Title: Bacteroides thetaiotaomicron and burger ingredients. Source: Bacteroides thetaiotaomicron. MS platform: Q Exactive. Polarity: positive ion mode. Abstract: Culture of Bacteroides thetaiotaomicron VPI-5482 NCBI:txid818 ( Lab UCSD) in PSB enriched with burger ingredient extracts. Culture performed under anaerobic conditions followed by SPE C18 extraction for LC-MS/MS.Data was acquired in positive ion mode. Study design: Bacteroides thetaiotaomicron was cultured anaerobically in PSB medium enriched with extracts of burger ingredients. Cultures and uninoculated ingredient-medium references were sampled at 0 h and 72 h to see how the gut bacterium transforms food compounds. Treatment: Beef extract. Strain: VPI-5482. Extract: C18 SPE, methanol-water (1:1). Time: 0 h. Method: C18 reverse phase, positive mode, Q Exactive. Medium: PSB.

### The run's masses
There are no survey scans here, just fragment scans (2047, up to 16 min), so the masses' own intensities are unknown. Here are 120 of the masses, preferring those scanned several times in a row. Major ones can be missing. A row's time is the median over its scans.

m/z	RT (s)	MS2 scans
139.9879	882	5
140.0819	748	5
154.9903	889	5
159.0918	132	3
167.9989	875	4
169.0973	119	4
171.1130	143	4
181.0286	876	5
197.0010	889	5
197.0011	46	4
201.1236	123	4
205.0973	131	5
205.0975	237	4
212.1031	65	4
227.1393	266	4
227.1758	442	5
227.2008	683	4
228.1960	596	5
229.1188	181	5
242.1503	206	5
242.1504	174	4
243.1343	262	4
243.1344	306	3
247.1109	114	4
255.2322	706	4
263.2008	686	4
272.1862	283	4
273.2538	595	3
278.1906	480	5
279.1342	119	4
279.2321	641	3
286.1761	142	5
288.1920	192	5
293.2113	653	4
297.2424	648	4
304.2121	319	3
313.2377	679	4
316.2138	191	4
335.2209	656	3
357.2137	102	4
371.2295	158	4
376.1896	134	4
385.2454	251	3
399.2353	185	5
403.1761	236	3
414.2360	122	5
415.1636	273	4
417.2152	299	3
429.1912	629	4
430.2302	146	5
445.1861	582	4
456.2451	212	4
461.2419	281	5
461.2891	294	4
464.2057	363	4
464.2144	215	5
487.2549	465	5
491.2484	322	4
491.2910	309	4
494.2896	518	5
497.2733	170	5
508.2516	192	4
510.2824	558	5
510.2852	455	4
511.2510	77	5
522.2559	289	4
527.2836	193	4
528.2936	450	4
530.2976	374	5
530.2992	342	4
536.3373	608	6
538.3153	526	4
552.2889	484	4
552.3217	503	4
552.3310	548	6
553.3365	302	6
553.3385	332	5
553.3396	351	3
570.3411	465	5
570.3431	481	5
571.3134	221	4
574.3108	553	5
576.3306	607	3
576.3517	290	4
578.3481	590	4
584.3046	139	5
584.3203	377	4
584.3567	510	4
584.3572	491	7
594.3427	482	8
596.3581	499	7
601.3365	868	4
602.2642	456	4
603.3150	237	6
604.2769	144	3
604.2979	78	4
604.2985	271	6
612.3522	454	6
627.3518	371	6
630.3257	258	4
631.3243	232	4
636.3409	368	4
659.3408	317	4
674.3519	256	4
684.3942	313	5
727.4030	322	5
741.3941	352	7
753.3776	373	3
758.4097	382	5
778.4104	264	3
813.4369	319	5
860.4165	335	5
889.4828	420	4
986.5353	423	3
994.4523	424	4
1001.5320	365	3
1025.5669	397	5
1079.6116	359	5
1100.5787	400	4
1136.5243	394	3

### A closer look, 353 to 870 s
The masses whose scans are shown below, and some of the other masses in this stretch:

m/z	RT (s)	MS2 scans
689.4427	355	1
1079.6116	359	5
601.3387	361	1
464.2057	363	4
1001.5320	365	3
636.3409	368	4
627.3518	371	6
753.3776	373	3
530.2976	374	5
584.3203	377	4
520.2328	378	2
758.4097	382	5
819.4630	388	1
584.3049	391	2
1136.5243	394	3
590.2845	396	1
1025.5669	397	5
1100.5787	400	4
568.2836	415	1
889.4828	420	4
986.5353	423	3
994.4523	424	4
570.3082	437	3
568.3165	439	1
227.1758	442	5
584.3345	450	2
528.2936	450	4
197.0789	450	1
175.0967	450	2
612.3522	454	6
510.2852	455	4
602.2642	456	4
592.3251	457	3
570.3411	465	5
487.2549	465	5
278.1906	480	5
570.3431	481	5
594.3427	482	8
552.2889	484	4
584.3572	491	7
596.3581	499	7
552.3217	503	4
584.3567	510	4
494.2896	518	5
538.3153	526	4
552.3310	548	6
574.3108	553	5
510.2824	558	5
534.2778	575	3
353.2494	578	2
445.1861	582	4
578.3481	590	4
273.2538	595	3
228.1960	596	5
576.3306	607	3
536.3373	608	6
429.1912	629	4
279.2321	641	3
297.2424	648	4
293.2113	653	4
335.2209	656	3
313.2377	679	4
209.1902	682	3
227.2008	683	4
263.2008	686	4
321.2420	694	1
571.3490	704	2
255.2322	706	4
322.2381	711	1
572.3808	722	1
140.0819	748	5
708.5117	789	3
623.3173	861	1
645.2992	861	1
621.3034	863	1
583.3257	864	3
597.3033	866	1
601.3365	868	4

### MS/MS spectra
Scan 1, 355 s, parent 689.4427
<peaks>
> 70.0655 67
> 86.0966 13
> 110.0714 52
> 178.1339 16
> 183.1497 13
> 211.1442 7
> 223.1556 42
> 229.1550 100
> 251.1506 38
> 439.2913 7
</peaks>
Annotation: Low-mass fragments fit 110.0714 C5H8N3+, 86.0966 C5H12N+, 70.0655 C4H8N+. Possible markers: 110.0714 (histidine immonium), 70.0655 (proline immonium).

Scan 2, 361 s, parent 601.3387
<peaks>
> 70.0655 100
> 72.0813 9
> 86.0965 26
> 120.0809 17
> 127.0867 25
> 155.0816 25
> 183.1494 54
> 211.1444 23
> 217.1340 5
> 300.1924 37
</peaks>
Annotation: Low-mass fragments fit 155.0816 C7H11N2O2+, 127.0867 C6H11N2O+, 120.0809 C8H10N+, 86.0965 C5H12N+, 72.0813 C4H10N+, 70.0655 C4H8N+. Possible markers: 120.0809 (phenylalanine immonium), 70.0655 (proline immonium).

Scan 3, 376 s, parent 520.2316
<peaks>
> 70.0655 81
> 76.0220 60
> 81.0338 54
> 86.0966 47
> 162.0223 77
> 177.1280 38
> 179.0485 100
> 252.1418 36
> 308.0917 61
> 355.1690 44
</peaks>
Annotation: Ion formula probably C22H38N3O9S+.
Annotated peaks:
  70.0655 = C4H8N+
  76.0220 = C2H6NS+
  81.0338 = C5H5O+
  86.0966 = C5H12N+
  162.0223 = C5H8NO3S+
  177.1280 = C12H17O+
  252.1418 = C14H22NOS+
  308.0917 = C10H18N3O6S+
  355.1690 = C17H27N2O4S+
Possible structures for C22H37N3O9S [M+H]+ (probability):
  CCCCCC(O)C(O)C=CC(CC=O)SCC(NC(=O)CCC(N)C(=O)O)C(=O)NCC(=O)O (in silico) (8%)
  CCCCCC(O)C=CC(O)C(CC=O)SCC(NC(=O)CCC(N)C(=O)O)C(=O)NCC(=O)O (in silico) (3%)
  something else (89%)

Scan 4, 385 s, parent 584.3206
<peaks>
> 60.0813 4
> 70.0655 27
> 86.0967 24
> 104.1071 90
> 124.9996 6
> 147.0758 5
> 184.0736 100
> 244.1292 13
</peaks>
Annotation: Low-mass fragments fit 147.0758 C5H11N2O3+, 104.1071 C5H14NO+, 86.0967 C5H12N+, 70.0655 C4H8N+. Possible markers: 104.1071 (choline), 70.0655 (proline immonium).

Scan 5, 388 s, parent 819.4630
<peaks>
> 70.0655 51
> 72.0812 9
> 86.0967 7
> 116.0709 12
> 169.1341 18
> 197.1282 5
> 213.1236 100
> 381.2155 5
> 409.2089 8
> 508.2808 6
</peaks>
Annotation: Low-mass fragments fit 169.1341 C9H17N2O+, 116.0709 C5H10NO2+, 86.0967 C5H12N+, 72.0812 C4H10N+, 70.0655 C4H8N+. Possible markers: 70.0655 (proline immonium).

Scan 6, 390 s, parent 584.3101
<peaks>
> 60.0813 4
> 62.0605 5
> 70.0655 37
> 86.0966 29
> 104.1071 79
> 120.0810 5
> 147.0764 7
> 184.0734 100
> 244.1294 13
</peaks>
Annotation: Low-mass fragments fit 147.0764 C5H11N2O3+, 120.0810 C8H10N+, 104.1071 C5H14NO+, 86.0966 C5H12N+, 70.0655 C4H8N+. Possible markers: 104.1071 (choline), 70.0655 (proline immonium).

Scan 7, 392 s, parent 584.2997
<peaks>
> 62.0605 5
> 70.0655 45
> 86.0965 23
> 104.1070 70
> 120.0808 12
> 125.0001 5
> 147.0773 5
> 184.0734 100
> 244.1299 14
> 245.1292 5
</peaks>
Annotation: Low-mass fragments fit 120.0808 C8H10N+, 104.1070 C5H14NO+, 86.0965 C5H12N+, 70.0655 C4H8N+. Possible markers: 104.1070 (choline), 70.0655 (proline immonium).

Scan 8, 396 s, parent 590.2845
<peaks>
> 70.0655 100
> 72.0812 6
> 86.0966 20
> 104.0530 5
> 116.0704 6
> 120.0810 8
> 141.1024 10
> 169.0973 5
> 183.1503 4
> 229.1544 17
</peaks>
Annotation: Low-mass fragments fit 141.1024 C7H13N2O+, 120.0810 C8H10N+, 116.0704 C5H10NO2+, 86.0966 C5H12N+, 72.0812 C4H10N+, 70.0655 C4H8N+. Possible markers: 86.0966 (leucine or isoleucine immonium), 70.0655 (proline immonium).

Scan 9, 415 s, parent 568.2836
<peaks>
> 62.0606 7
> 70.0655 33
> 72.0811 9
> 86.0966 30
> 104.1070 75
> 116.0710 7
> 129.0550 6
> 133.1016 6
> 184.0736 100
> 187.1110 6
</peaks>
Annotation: Low-mass fragments fit 133.1016 C10H13+, 129.0550 C6H9O3+, 116.0710 C5H10NO2+, 104.1070 C5H14NO+, 86.0966 C5H12N+, 72.0811 C4H10N+, 70.0655 C4H8N+, 62.0606 C2H8NO+. Possible markers: 104.1070 (choline), 70.0655 (proline immonium).

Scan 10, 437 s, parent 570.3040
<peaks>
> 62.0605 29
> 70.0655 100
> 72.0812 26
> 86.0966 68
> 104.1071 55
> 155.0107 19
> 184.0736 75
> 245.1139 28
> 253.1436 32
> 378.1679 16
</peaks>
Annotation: Low-mass fragments fit 104.1071 C5H14NO+, 86.0966 C5H12N+, 72.0812 C4H10N+, 70.0655 C4H8N+, 62.0605 C2H8NO+. Possible markers: 104.1071 (choline), 70.0655 (proline immonium).

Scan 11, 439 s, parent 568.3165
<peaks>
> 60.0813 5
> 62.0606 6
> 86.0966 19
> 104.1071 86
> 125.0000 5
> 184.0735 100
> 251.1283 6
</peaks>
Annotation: Low-mass fragments fit 104.1071 C5H14NO+, 86.0966 C5H12N+, 62.0606 C2H8NO+. Possible markers: 104.1071 (choline).

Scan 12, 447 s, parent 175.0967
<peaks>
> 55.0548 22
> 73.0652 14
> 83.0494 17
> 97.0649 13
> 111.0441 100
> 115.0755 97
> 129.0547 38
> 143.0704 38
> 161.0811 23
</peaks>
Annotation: [M+H]+ of C8H14O4, probably Dimethyl adipate, COC(=O)CCCCC(=O)OC. Class: Fatty Acyls.
Annotated peaks:
  55.0548 = C4H7+
  73.0652 = C4H9O+
  83.0494 = C5H7O+ (C3H8O3 lost)
  97.0649 = C6H9O+ (C2H6O3 lost)
  111.0441 = C6H7O2+
  115.0755 = C6H11O2+ (piece *CCCCC(=O)OC)
  129.0547 = C6H9O3+ (C2H6O lost)
  143.0704 = C7H11O3+ (CH4O lost)
  161.0811 = C7H13O4+ (CH2 lost)
Possible structures for C8H14O4 [M+H]+ (probability):
  Dimethyl adipate, COC(=O)CCCCC(=O)OC (76%)
  something else (24%)

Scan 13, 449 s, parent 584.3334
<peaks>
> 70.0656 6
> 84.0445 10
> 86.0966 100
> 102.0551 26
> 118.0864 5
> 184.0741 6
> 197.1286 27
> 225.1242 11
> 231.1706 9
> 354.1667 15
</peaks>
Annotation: Likely formula C27H45N5O9 ([M+H]+, ion C27H46N5O9+).
Annotated peaks:
  70.0656 = C4H8N+
  84.0445 = C4H6NO+
  86.0966 = C5H12N+
  102.0551 = C4H8NO2+
  118.0864 = C5H12NO2+
  197.1286 = C10H17N2O2+
  225.1242 = C11H17N2O3+
  231.1706 = C11H23N2O3+
  354.1667 = C16H24N3O6+
Possible structures for C27H45N5O9 [M+H]+ (probability):
  CCC(C)C(NC(=O)C1CCC(=O)N1)C(=O)NC(CCC(=O)O)C(=O)NC(C(=O)NC(C(=O)O)C(C)C)C(C)CC (in silico) (15%)
  something else (85%)

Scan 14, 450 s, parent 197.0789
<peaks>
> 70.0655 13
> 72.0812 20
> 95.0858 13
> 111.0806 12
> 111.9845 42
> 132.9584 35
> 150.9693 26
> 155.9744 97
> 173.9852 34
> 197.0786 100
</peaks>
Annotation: Comes out with scan 12, and together they fit one molecule, C8H14O4, as [M+H]+ there and [M+Na]+ here. Going by this scan only: Low-mass fragments fit 111.0806 C7H11O+, 95.0858 C7H11+.

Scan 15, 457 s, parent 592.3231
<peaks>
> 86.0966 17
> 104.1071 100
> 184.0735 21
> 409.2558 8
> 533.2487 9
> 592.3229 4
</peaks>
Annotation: A weak lead: LPC 18:1;O3, C26H52NO10P, [M+Na]+.
Annotated peaks:
  86.0966 = C5H12N+
  104.1071 = C5H14NO+
  409.2558 = C21H38NaO6+
  533.2487 = C23H43NaO10P+ (C3H9N lost)
  592.3229 = C26H52NNaO10P+ precursor

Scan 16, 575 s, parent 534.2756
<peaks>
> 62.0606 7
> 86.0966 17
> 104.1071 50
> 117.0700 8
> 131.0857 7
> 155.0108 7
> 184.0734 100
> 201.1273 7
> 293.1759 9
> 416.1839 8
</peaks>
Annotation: Low-mass fragments fit 131.0857 C10H11+, 117.0700 C9H9+, 104.1071 C5H14NO+, 86.0966 C5H12N+, 62.0606 C2H8NO+. Possible markers: 104.1071 (choline). Tentative formulas, best first: C25H46NO7P2+, score 0.21.

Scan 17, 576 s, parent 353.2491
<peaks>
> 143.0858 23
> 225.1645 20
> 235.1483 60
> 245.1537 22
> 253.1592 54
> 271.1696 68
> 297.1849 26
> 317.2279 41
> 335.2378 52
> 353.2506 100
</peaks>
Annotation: Precursor loses H2O to 335.2378, 2 H2O to 317.2279. Tentative formulas, best first: C24H33O2+, score 0.89. Assuming C24H33O2+: fragment formulas: 335.2378 C24H31O+, 317.2279 C24H29+, 297.1849 C20H25O2+, 271.1696 C18H23O2+, 253.1592 C18H21O+, 245.1537 C16H21O2+, 235.1483 C18H19+, 225.1645 C17H21+, 143.0858 C11H11+. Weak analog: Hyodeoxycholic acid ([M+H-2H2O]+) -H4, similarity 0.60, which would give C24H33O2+.

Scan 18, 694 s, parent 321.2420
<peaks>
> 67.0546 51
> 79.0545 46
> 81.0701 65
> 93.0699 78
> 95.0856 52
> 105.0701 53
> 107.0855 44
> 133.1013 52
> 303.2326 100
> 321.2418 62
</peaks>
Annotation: Ion formula probably C18H34NaO3+. This ion alone may not settle the call.
Annotated peaks:
  67.0546 = C5H7+
  79.0545 = C6H7+
  81.0701 = C6H9+
  93.0699 = C7H9+
  95.0856 = C7H11+
  105.0701 = C8H9+
  107.0855 = C8H11+
  133.1013 = C10H13+
  321.2418 = C18H34NaO3+ precursor

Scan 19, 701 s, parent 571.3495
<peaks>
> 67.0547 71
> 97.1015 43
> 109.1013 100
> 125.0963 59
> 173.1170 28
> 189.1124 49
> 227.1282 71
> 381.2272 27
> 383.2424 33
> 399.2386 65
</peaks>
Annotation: Ion formula probably C30H51O10+.
Annotated peaks:
  67.0547 = C5H7+
  97.1015 = C7H13+
  109.1013 = C8H13+
  125.0963 = C8H13O+
  173.1170 = C9H17O3+
  189.1124 = C9H17O4+
  227.1282 = C12H19O4+
  381.2272 = C21H33O6+
  383.2424 = C21H35O6+
  399.2386 = C21H35O7+

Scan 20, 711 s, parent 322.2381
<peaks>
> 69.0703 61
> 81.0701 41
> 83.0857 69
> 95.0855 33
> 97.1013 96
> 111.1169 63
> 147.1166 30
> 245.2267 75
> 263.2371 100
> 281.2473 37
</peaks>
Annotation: Tentative formulas, best first: C19H32NO3+, score 0.89. If right, neutral C19H31NO3, [M+H]+. Assuming C19H32NO3+: assigned product ions: 263.2371 C18H31O+, 245.2267 C18H29+, 147.1166 C11H15+, 111.1169 C8H15+, 97.1013 C7H13+, 95.0855 C7H11+, 83.0857 C6H11+, 81.0701 C6H9+, 69.0703 C5H9+.

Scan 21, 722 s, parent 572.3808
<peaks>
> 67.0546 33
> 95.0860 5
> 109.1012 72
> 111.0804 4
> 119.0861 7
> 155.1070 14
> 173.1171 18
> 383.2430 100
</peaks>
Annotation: Ion formula probably C30H54NO9+.
Annotated peaks:
  67.0546 = C5H7+
  95.0860 = C7H11+
  109.1012 = C8H13+
  111.0804 = C7H11O+
  119.0861 = C9H11+
  155.1070 = C9H15O2+
  173.1171 = C9H17O3+
  383.2430 = C21H35O6+

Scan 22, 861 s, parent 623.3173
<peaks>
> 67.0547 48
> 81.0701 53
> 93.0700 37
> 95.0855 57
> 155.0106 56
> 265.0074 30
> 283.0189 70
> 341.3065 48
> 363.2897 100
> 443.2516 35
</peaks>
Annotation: A weak lead: LPI 18:0, C27H53O12P, [M+Na]+. This ion alone may not settle the call.
Annotated peaks:
  67.0547 = C5H7+
  81.0701 = C6H9+
  93.0700 = C7H9+
  95.0855 = C7H11+
  265.0074 = C6H11NaO8P+
  283.0189 = C6H13NaO9P+
  341.3065 = C21H41O3+
  363.2897 = C23H39O3+

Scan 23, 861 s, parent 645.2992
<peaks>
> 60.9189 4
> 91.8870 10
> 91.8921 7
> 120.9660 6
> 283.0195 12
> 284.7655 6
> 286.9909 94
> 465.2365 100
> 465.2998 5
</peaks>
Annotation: Comes out with scan 22, and together they fit one molecule, C27H53O12P, as [M+Na]+ there and [M+2Na-H]+ here. Without that clue: A weak lead: LPI 20:3, C29H51O12P, [M+Na]+. This ion alone may not settle the call.
Annotated peaks:
  283.0195 = C6H13NaO9P+
  465.2365 = C23H39NaO6P+

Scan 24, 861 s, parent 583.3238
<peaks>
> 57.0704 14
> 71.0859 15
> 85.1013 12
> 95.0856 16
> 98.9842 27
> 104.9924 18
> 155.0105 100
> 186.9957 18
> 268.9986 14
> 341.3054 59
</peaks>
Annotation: Appears at about the same time as scan 22, and together they fit one molecule, C27H53O12P, as [M+Na]+ there and [M+H-H2O]+ here. Likely the lipid LPI 18:0 (C27H53O12P, [M+H-H2O]+).
Annotated peaks:
  57.0704 = C4H9+
  71.0859 = C5H11+
  85.1013 = C6H13+
  95.0856 = C7H11+
  98.9842 = H4O4P+
  155.0105 = C3H8O5P+
  341.3054 = C21H41O3+

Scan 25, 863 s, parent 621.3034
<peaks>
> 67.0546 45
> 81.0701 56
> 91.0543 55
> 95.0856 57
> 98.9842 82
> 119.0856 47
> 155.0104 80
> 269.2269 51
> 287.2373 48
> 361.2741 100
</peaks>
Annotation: A weak lead: LPI 20:4, C29H49O12P, [M+H]+.
Annotated peaks:
  67.0546 = C5H7+
  81.0701 = C6H9+
  91.0543 = C7H7+
  95.0856 = C7H11+
  98.9842 = H4O4P+
  119.0856 = C9H11+
  155.0104 = C3H8O5P+
  269.2269 = C20H29+
  287.2373 = C20H31O+
  361.2741 = C23H37O3+

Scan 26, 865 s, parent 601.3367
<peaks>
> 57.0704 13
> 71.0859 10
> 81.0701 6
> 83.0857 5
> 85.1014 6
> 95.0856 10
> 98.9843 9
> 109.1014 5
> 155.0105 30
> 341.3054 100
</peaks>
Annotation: Elutes with scan 24, and the two masses fit one molecule, C27H53O12P, as [M+H-H2O]+ there and [M+H]+ here. Likely the lipid LPI 18:0 (C27H53O12P, [M+H]+).
Annotated peaks:
  57.0704 = C4H9+
  71.0859 = C5H11+
  81.0701 = C6H9+
  83.0857 = C6H11+
  85.1014 = C6H13+
  95.0856 = C7H11+
  98.9843 = H4O4P+
  109.1014 = C8H13+
  155.0105 = C3H8O5P+
  341.3054 = C21H41O3+

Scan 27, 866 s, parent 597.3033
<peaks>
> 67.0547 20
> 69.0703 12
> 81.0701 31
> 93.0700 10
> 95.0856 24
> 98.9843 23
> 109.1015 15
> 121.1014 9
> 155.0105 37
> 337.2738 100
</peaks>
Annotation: A weak lead: LPI 18:2, C27H49O12P, [M+H]+.
Annotated peaks:
  67.0547 = C5H7+
  69.0703 = C5H9+
  81.0701 = C6H9+
  93.0700 = C7H9+
  95.0856 = C7H11+
  98.9843 = H4O4P+
  109.1015 = C8H13+
  121.1014 = C9H13+
  155.0105 = C3H8O5P+
  337.2738 = C21H37O3+

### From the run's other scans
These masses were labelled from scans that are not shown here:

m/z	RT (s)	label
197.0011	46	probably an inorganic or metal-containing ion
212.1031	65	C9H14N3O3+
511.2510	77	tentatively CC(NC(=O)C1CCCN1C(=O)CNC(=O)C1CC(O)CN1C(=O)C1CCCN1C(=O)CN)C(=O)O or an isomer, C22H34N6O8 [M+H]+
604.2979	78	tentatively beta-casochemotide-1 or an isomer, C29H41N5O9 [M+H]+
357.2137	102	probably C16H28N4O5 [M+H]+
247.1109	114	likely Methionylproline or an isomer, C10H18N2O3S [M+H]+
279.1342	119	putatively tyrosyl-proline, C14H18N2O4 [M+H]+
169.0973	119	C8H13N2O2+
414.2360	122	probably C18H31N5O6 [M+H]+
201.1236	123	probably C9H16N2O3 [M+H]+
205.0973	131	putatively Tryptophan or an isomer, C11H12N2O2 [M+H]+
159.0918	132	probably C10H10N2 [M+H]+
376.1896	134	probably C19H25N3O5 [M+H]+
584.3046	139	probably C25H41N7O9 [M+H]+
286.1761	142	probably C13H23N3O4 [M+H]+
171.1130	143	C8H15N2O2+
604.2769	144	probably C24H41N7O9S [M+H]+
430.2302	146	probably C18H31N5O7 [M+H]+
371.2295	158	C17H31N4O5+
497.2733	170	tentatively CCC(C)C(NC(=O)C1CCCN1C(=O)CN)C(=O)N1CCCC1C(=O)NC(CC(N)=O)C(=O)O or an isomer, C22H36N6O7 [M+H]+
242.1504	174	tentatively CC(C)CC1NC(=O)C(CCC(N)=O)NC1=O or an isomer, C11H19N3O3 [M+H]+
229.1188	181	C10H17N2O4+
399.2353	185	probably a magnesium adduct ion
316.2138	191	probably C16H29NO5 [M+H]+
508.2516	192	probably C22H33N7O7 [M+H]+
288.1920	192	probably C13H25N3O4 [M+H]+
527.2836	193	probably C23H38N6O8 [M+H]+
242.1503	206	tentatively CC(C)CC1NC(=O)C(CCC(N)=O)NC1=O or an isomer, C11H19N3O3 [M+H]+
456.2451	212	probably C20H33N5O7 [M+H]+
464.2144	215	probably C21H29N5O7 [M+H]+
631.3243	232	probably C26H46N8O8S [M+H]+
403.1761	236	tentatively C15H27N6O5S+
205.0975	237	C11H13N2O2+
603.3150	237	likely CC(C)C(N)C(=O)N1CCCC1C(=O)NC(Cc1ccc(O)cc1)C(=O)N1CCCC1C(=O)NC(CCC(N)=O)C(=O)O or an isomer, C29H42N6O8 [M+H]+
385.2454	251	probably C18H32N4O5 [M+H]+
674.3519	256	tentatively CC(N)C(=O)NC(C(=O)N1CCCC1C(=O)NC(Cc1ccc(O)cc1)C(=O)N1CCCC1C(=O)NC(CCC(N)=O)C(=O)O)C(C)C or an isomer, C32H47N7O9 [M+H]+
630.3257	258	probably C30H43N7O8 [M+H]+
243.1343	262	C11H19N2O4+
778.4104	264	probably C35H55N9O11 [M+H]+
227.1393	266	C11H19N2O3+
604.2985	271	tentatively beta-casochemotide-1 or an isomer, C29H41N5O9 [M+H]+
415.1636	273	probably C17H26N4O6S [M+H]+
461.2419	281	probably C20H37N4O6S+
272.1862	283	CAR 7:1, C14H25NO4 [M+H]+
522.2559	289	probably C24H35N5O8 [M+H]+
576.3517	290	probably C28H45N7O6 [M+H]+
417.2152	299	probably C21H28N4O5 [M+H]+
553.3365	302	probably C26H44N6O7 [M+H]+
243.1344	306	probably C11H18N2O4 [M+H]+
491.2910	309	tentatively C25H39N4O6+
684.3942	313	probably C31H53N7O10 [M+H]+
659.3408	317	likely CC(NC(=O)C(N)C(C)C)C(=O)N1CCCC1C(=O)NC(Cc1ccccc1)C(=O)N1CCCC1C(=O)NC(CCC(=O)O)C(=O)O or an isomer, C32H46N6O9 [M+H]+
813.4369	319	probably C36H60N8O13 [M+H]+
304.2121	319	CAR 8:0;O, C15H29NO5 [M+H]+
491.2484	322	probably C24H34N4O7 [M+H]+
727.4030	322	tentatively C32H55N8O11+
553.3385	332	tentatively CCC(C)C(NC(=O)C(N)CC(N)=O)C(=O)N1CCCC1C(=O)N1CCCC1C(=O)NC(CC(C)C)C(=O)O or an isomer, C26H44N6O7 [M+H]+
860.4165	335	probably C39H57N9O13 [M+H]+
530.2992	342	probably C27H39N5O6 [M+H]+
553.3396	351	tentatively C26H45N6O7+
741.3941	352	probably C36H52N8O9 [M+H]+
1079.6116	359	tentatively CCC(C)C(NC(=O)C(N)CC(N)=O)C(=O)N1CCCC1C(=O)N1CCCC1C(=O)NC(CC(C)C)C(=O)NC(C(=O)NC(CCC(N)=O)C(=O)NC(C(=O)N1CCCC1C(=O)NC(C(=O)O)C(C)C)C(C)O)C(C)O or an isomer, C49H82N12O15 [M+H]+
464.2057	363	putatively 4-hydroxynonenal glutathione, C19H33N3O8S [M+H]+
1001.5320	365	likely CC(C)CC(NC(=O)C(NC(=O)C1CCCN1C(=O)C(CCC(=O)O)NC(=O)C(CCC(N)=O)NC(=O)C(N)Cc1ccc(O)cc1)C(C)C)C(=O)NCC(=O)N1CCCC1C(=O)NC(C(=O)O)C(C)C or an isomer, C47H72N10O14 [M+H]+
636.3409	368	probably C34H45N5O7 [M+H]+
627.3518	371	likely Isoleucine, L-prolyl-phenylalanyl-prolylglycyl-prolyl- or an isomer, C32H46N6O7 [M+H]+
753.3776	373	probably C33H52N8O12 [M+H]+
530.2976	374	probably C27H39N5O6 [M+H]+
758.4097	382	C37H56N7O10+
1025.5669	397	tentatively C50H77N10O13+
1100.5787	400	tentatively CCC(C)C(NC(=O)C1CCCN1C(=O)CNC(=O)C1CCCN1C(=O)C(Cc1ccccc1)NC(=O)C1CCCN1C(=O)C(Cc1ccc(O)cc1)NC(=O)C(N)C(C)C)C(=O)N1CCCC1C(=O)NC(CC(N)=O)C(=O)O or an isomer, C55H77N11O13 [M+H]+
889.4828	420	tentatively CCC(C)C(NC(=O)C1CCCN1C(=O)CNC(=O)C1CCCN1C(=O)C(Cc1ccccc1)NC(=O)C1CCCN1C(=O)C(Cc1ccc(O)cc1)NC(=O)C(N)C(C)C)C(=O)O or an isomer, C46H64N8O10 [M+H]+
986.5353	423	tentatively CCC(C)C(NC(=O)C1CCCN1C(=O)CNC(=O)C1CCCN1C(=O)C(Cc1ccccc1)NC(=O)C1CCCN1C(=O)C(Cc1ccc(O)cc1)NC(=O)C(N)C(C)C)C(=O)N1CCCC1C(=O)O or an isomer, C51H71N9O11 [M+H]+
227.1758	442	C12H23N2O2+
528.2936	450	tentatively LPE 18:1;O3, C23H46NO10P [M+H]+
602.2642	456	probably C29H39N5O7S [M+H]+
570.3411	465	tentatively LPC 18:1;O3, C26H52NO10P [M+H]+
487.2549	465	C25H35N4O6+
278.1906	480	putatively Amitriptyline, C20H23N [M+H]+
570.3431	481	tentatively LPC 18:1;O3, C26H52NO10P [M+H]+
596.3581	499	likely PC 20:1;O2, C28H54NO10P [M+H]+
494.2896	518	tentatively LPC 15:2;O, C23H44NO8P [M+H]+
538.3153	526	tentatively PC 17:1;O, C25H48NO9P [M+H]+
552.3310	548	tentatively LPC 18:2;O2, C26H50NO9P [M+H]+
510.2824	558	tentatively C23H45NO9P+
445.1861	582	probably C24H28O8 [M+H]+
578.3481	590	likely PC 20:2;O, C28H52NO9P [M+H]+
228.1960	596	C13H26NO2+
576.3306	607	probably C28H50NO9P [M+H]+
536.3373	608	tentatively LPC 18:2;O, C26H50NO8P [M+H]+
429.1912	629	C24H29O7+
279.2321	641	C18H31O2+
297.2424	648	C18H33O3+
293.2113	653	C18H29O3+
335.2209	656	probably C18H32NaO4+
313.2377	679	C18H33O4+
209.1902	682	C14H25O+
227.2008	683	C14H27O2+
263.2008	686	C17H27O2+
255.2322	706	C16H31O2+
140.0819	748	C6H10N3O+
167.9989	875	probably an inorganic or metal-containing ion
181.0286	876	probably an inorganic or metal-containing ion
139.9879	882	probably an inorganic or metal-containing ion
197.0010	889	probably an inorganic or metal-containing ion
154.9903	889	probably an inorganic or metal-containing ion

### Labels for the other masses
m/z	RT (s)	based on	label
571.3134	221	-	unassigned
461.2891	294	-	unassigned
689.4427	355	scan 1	unassigned
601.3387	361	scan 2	unassigned
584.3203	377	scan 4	unassigned
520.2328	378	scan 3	tentatively C22H38N3O9S+
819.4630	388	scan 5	unassigned
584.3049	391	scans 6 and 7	unassigned
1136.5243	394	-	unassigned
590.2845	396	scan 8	unassigned
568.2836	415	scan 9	unassigned
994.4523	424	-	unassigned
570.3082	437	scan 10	unassigned
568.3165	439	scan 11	unassigned
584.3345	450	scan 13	probably C27H45N5O9 [M+H]+
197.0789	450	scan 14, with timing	probably [M+Na]+ of the molecule that gives 175.0967 (likely Dimethyl adipate), usually a lab contaminant
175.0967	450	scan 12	likely Dimethyl adipate, C8H14O4 [M+H]+, usually a lab contaminant
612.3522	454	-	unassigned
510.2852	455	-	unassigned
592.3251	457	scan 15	tentatively LPC 18:1;O3, C26H52NO10P [M+Na]+
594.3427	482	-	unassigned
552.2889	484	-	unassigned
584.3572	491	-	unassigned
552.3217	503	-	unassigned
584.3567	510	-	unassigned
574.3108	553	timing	probably [M+Na]+ of the molecule that gives 552.3310 (tentatively LPC 18:2;O2)
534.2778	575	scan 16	unassigned
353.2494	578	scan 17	unassigned
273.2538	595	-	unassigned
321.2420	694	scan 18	tentatively C18H34NaO3+
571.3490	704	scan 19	tentatively C30H51O10+
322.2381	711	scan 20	unassigned
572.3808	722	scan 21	tentatively C30H54NO9+
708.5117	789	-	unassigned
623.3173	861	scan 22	tentatively LPI 18:0, C27H53O12P [M+Na]+
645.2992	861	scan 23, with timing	tentatively LPI 20:3, C29H51O12P [M+Na]+, though it may just be [M+2Na-H]+ of the molecule that gives 623.3173 (tentatively LPI 18:0)
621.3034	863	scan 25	tentatively LPI 20:4, C29H49O12P [M+H]+
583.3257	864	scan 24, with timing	probably [M+H-H2O]+ of the molecule that gives 601.3365 (likely LPI 18:0)
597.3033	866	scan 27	tentatively LPI 18:2, C27H49O12P [M+H]+
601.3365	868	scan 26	likely LPI 18:0, C27H53O12P [M+H]+

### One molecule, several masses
- At 450 s, 2 masses probably come from one molecule, likely Dimethyl adipate (C8H14O4), usually a lab contaminant: 175.0967 [M+H]+ and 197.0789 [M+Na]+.
- At 548 s, 2 masses probably come from one molecule, tentatively LPC 18:2;O2 (C26H50NO9P): 552.3310 [M+H]+ and 574.3108 [M+Na]+.
- At 868 s, 2 masses probably come from one molecule, likely LPI 18:0 (C27H53O12P): 601.3365 [M+H]+ and 583.3257 [M+H-H2O]+.